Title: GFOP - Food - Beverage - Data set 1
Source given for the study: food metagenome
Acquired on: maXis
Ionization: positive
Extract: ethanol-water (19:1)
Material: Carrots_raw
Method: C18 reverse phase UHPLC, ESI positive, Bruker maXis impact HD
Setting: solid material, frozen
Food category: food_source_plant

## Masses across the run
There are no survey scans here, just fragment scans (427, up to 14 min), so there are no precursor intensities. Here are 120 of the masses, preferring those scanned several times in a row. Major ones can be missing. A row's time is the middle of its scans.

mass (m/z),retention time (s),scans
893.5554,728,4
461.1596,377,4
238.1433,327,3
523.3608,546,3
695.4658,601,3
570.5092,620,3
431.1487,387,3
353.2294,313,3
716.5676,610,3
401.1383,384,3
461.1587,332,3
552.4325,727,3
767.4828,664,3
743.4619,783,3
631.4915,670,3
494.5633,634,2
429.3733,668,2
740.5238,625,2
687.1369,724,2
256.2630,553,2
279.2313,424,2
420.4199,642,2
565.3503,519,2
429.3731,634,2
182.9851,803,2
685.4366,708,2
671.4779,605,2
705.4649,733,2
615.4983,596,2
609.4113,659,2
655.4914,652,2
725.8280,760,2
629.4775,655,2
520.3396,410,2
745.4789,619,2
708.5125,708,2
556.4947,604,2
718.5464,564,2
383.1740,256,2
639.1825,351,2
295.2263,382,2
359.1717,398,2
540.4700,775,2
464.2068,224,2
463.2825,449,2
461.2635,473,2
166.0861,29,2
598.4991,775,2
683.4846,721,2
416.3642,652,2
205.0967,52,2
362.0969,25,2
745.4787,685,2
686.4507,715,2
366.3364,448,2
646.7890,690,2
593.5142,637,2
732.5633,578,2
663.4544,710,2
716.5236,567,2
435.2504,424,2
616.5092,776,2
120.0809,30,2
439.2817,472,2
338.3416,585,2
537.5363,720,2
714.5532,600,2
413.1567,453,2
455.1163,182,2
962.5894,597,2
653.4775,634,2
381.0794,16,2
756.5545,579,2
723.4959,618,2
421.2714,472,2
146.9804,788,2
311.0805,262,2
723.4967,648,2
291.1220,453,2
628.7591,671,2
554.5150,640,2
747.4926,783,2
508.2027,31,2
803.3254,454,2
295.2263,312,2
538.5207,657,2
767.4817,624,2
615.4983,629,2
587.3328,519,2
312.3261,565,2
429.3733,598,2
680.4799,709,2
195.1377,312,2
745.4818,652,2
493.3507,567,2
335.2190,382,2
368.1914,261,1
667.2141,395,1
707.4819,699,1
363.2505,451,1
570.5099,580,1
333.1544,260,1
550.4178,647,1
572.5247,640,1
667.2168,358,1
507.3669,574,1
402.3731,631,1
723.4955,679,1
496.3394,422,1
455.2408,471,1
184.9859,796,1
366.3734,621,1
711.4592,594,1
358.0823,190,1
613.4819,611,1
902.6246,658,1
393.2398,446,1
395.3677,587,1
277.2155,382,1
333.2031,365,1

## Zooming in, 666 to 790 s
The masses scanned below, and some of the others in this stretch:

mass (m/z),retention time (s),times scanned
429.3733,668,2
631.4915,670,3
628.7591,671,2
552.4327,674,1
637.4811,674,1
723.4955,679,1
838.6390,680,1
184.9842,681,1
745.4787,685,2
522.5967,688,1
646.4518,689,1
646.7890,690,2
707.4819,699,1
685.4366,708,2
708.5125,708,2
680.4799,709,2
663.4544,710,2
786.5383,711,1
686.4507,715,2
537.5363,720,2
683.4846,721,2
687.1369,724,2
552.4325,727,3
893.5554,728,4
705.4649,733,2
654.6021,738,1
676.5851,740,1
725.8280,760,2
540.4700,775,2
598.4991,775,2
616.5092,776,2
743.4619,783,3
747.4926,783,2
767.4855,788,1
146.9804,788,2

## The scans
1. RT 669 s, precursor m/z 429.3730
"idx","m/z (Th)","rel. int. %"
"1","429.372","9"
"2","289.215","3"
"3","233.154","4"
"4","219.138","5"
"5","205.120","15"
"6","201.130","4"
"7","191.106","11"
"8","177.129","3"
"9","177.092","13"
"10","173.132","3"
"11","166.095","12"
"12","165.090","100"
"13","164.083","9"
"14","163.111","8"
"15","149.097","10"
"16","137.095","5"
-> Ion formula C29H49O2+; adduct and structure open. A better scan would help confirm this.

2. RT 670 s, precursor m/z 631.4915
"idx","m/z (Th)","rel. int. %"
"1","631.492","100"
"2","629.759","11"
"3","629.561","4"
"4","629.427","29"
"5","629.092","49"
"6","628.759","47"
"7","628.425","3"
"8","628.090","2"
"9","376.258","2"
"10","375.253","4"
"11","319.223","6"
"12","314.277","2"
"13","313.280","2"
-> Tentative composition C37H68NaO6+. Some main peaks are unassigned, so the spectrum may be mixed.

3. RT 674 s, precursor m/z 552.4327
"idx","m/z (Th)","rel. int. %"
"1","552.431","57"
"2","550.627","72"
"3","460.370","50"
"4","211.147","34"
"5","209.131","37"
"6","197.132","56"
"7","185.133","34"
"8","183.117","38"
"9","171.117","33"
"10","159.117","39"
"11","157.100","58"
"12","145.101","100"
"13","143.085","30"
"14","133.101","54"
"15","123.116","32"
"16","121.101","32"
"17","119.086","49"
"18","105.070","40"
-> By mass alone: 171.117 C13H15+, 159.117 C12H15+, 145.101 C11H13+, 133.101 C10H13+, 121.101 C9H13+, 119.086 C9H11+, 105.070 C8H9+. No confident formula. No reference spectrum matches.

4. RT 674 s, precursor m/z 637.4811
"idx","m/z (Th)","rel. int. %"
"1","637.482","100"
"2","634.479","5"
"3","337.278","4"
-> Tentative composition C39H66NaO5+. A better scan would help confirm this.

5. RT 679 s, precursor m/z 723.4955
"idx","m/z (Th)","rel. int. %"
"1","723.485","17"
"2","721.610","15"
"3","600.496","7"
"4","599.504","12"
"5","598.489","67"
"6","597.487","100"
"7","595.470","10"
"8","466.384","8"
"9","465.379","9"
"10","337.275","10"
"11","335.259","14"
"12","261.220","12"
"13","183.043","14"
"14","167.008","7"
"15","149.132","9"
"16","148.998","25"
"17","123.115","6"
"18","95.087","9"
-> Likely formula C41H71O8P ([M+H]+, ion C41H72O8P+).

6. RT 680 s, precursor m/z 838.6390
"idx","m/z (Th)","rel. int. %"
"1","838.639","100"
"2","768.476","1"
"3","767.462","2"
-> Tentative composition C46H89NNaO10+. A better scan would help confirm this.

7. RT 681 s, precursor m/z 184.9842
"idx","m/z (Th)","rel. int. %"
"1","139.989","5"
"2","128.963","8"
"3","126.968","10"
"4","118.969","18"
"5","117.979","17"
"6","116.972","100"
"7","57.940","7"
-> Likely inorganic or metal-containing ion. Estimated probability 0.80.

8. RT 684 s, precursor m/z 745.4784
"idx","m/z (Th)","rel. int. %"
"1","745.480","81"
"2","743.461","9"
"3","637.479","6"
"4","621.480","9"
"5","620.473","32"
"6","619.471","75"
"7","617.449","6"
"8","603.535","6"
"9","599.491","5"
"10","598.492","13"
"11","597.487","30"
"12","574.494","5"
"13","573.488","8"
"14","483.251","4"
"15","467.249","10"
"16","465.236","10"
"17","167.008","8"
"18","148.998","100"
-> Likely formula C41H71O8P ([M+Na]+, ion C41H71NaO8P+). Estimated probability 0.95.
Fragment ions:
148.998 = C2H7NaO4P+
167.008 = C2H9NaO5P+
597.487 = C37H66NaO4+ (loss of C4H5O4P)
603.535 = C39H71O4+ (loss of C2NaO4P)
637.479 = C39H66NaO5+ (loss of C2H5O3P)
745.480 = precursor

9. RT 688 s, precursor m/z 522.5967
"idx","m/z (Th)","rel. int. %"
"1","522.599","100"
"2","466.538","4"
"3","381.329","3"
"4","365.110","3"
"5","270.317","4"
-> Ion formula C36H76N+; adduct and structure open.

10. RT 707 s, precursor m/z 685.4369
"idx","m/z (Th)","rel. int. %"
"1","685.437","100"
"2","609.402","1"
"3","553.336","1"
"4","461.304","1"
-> Tentative composition C42H63NaO4P+. This ion alone may not settle the call.

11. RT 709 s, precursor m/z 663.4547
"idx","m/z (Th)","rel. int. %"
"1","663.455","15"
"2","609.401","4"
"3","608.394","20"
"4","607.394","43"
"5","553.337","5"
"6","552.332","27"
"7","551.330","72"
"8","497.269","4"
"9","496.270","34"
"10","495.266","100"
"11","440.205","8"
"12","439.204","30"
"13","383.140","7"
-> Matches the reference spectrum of Tris(2,4-di-tert-butylphenyl)phosphate. Formula C42H63O4P, ion [M+H]+, structure CC(C)(C)c1ccc(OP(=O)(Oc2ccc(C(C)(C)C)cc2C(C)(C)C)Oc2ccc(C(C)(C)C)cc2C(C)(C)C)c(C(C)(C)C)c1. No standard was run, so an isomer is possible.
Fragment ions:
383.140 = C22H24O4P+
439.204 = C26H32O4P+
495.266 = C30H40O4P+ (loss of C12H24)
551.330 = C34H48O4P+ (loss of C8H16)
607.394 = C38H56O4P+ (loss of C4H8)
663.455 = precursor

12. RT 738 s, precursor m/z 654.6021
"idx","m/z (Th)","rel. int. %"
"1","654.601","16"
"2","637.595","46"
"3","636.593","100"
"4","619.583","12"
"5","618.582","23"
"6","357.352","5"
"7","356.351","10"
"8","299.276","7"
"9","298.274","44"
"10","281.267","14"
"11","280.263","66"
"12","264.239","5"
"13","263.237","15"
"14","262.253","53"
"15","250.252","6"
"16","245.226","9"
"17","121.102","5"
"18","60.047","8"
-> Precursor loses H2O to 636.593, 2 H2O to 618.582. No confident formula. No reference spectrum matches.

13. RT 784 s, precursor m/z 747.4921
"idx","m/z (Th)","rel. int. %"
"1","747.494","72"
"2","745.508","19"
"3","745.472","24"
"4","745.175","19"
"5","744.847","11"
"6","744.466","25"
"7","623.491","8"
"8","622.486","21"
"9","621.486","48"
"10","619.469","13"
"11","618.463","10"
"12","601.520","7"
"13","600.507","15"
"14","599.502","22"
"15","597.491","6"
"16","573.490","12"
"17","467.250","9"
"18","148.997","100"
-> [M+Na]+ of C41H73O8P: CCCCCC=CCC=CCCCCCCCC(=O)OCC(COP(=O)(O)OCC)OC(=O)CCCCCCCC=CCC=CCCCCC, or an isomer much like it. Estimated probability 0.94.
Fragment ions:
148.997 = C2H7NaO4P+
573.490 = C37H65O4+ (loss of C4H8NaO4P)
597.491 = C39H65O4+
747.494 = precursor
Candidates for C41H73O8P [M+Na]+, with the chance of each:
CCCCCC=CCC=CCCCCCCCC(=O)OCC(COP(=O)(O)OCC)OC(=O)CCCCCCCC=CCC=CCCCCC (0.20)
CCCCCC=CCC=CCC=CCC=CCCCC(=O)OC(COC(=O)CCCCCCCCCCCCCCC)COP(=O)(O)OCC (0.09)
CCCCC=CCC=CCCCCCCCC(=O)OCC(COP(=O)(O)OCC)OC(=O)CCCCCCCC=CCC=CCCCCCC (0.03)
something else (0.68)

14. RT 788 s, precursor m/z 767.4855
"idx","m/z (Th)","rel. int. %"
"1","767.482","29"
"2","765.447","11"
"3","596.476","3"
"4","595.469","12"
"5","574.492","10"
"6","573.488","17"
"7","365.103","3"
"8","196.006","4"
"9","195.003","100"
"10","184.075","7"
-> Likely formula C40H73O10P ([M+Na]+, ion C40H73NaO10P+). Estimated probability 0.95.
Fragment ions:
195.003 = C3H9NaO6P+
767.482 = precursor

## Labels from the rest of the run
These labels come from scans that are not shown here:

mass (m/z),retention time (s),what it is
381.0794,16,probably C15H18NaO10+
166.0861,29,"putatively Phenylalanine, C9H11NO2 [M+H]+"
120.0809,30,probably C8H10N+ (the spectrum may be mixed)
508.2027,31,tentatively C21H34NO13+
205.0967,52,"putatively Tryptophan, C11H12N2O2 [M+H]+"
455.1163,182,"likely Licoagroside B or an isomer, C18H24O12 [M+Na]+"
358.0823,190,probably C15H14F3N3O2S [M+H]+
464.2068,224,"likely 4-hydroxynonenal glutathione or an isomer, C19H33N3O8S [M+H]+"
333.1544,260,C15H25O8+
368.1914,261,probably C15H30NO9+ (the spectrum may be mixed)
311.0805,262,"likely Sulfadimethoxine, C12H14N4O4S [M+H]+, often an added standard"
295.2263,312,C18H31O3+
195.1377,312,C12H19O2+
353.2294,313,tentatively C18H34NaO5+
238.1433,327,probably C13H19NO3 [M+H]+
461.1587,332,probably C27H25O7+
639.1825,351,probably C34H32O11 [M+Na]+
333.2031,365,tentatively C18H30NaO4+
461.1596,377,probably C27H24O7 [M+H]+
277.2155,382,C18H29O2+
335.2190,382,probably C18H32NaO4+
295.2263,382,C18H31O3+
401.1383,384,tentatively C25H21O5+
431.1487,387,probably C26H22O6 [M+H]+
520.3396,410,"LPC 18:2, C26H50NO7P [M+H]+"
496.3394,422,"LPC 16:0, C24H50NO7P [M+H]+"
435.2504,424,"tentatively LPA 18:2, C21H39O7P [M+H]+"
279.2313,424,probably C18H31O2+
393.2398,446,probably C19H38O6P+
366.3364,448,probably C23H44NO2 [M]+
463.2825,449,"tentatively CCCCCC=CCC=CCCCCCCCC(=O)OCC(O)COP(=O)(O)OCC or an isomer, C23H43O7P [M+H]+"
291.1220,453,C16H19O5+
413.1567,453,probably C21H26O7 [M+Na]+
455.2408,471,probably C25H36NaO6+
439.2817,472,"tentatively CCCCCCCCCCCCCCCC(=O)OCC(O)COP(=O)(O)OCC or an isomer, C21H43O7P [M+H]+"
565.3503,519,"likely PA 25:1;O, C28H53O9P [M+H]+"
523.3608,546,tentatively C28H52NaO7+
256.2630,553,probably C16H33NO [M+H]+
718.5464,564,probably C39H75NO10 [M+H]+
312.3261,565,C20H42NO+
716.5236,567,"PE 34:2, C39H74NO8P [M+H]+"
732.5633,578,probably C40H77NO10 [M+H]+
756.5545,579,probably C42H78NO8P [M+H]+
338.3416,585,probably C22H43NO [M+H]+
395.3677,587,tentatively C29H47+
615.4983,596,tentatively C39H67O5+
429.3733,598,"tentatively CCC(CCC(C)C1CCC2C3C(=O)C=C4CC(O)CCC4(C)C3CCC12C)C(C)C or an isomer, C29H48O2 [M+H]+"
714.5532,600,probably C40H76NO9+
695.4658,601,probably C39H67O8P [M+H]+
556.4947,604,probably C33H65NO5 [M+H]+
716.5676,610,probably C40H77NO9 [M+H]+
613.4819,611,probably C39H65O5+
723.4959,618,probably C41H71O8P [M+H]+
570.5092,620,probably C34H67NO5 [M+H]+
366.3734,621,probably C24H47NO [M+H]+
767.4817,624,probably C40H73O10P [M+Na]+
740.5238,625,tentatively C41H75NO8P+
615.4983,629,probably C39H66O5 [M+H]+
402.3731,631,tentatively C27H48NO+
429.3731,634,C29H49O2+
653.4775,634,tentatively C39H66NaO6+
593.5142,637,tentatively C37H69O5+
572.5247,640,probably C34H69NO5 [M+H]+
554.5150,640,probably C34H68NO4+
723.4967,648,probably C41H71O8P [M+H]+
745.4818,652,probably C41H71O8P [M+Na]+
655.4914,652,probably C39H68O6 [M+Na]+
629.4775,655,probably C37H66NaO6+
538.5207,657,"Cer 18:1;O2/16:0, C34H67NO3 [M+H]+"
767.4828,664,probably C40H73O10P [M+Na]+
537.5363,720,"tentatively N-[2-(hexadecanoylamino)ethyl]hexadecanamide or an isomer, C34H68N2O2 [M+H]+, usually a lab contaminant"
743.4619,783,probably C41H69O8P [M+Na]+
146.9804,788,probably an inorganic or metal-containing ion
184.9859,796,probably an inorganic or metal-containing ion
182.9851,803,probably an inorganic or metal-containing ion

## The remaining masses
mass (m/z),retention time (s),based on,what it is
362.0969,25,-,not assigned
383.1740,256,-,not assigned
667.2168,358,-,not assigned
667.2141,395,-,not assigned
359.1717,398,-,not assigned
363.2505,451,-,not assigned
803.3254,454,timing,probably [2M+Na]+ of the molecule that gives 413.1567 (C21H26O7)
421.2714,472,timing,probably [M+H-H2O]+ of the molecule that gives 439.2817 (tentatively CCCCCCCCCCCCCCCC(=O)OCC(O)COP(=O)(O)OCC or an isomer)
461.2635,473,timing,probably [M+Na]+ of the molecule that gives 439.2817 (tentatively CCCCCCCCCCCCCCCC(=O)OCC(O)COP(=O)(O)OCC or an isomer)
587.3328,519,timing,probably [M+Na]+ of the molecule that gives 565.3503 (likely PA 25:1;O)
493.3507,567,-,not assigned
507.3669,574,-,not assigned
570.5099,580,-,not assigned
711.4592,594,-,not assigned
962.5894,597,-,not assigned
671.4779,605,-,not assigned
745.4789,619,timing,probably [M+Na]+ of the molecule that gives 723.4959 (C41H71O8P)
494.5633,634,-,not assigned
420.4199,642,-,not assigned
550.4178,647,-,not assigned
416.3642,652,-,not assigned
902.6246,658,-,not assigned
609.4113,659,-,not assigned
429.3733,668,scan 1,probably C29H49O2+
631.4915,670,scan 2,tentatively C37H68NaO6+ (the spectrum may be mixed)
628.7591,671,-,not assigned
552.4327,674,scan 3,not assigned
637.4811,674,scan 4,tentatively C39H66NaO5+
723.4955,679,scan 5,probably C41H71O8P [M+H]+
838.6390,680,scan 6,tentatively C46H89NNaO10+
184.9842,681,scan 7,probably an inorganic or metal-containing ion
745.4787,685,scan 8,probably C41H71O8P [M+Na]+
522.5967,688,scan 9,probably C36H76N+
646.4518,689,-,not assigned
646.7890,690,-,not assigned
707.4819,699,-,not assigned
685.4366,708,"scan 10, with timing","probably [M+Na]+ of the molecule that gives 663.4544 (putatively Tris(2,4-di-tert-butylphenyl)phosphate), usually a lab contaminant"
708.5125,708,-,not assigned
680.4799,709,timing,"probably [M+NH4]+ of the molecule that gives 663.4544 (putatively Tris(2,4-di-tert-butylphenyl)phosphate), usually a lab contaminant"
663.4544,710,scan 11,"putatively Tris(2,4-di-tert-butylphenyl)phosphate, C42H63O4P [M+H]+, usually a lab contaminant"
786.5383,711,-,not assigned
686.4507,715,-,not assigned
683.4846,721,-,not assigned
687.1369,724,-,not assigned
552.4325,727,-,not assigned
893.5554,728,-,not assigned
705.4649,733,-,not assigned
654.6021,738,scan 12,not assigned
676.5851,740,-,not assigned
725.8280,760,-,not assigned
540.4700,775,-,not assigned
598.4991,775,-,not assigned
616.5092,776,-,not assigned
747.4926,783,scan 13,"CCCCCC=CCC=CCCCCCCCC(=O)OCC(COP(=O)(O)OCC)OC(=O)CCCCCCCC=CCC=CCCCCC or an isomer, C41H73O8P [M+Na]+"
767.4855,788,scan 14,probably C40H73O10P [M+Na]+

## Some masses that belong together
- At 453 s, 2 masses probably come from one molecule, C21H26O7: 413.1567 [M+Na]+ and 803.3254 [2M+Na]+.
- At 472 s, 3 masses probably come from one molecule, tentatively CCCCCCCCCCCCCCCC(=O)OCC(O)COP(=O)(O)OCC or an isomer (C21H43O7P): 439.2817 [M+H]+, 461.2635 [M+Na]+ and 421.2714 [M+H-H2O]+.
- At 519 s, 2 masses probably come from one molecule, likely PA 25:1;O (C28H53O9P): 565.3503 [M+H]+ and 587.3328 [M+Na]+.
- At 618 s, 2 masses probably come from one molecule, C41H71O8P: 723.4959 [M+H]+ and 745.4789 [M+Na]+.
- At 710 s, 3 masses probably come from one molecule, putatively Tris(2,4-di-tert-butylphenyl)phosphate (C42H63O4P), usually a lab contaminant: 663.4544 [M+H]+, 685.4366 [M+Na]+ and 680.4799 [M+NH4]+.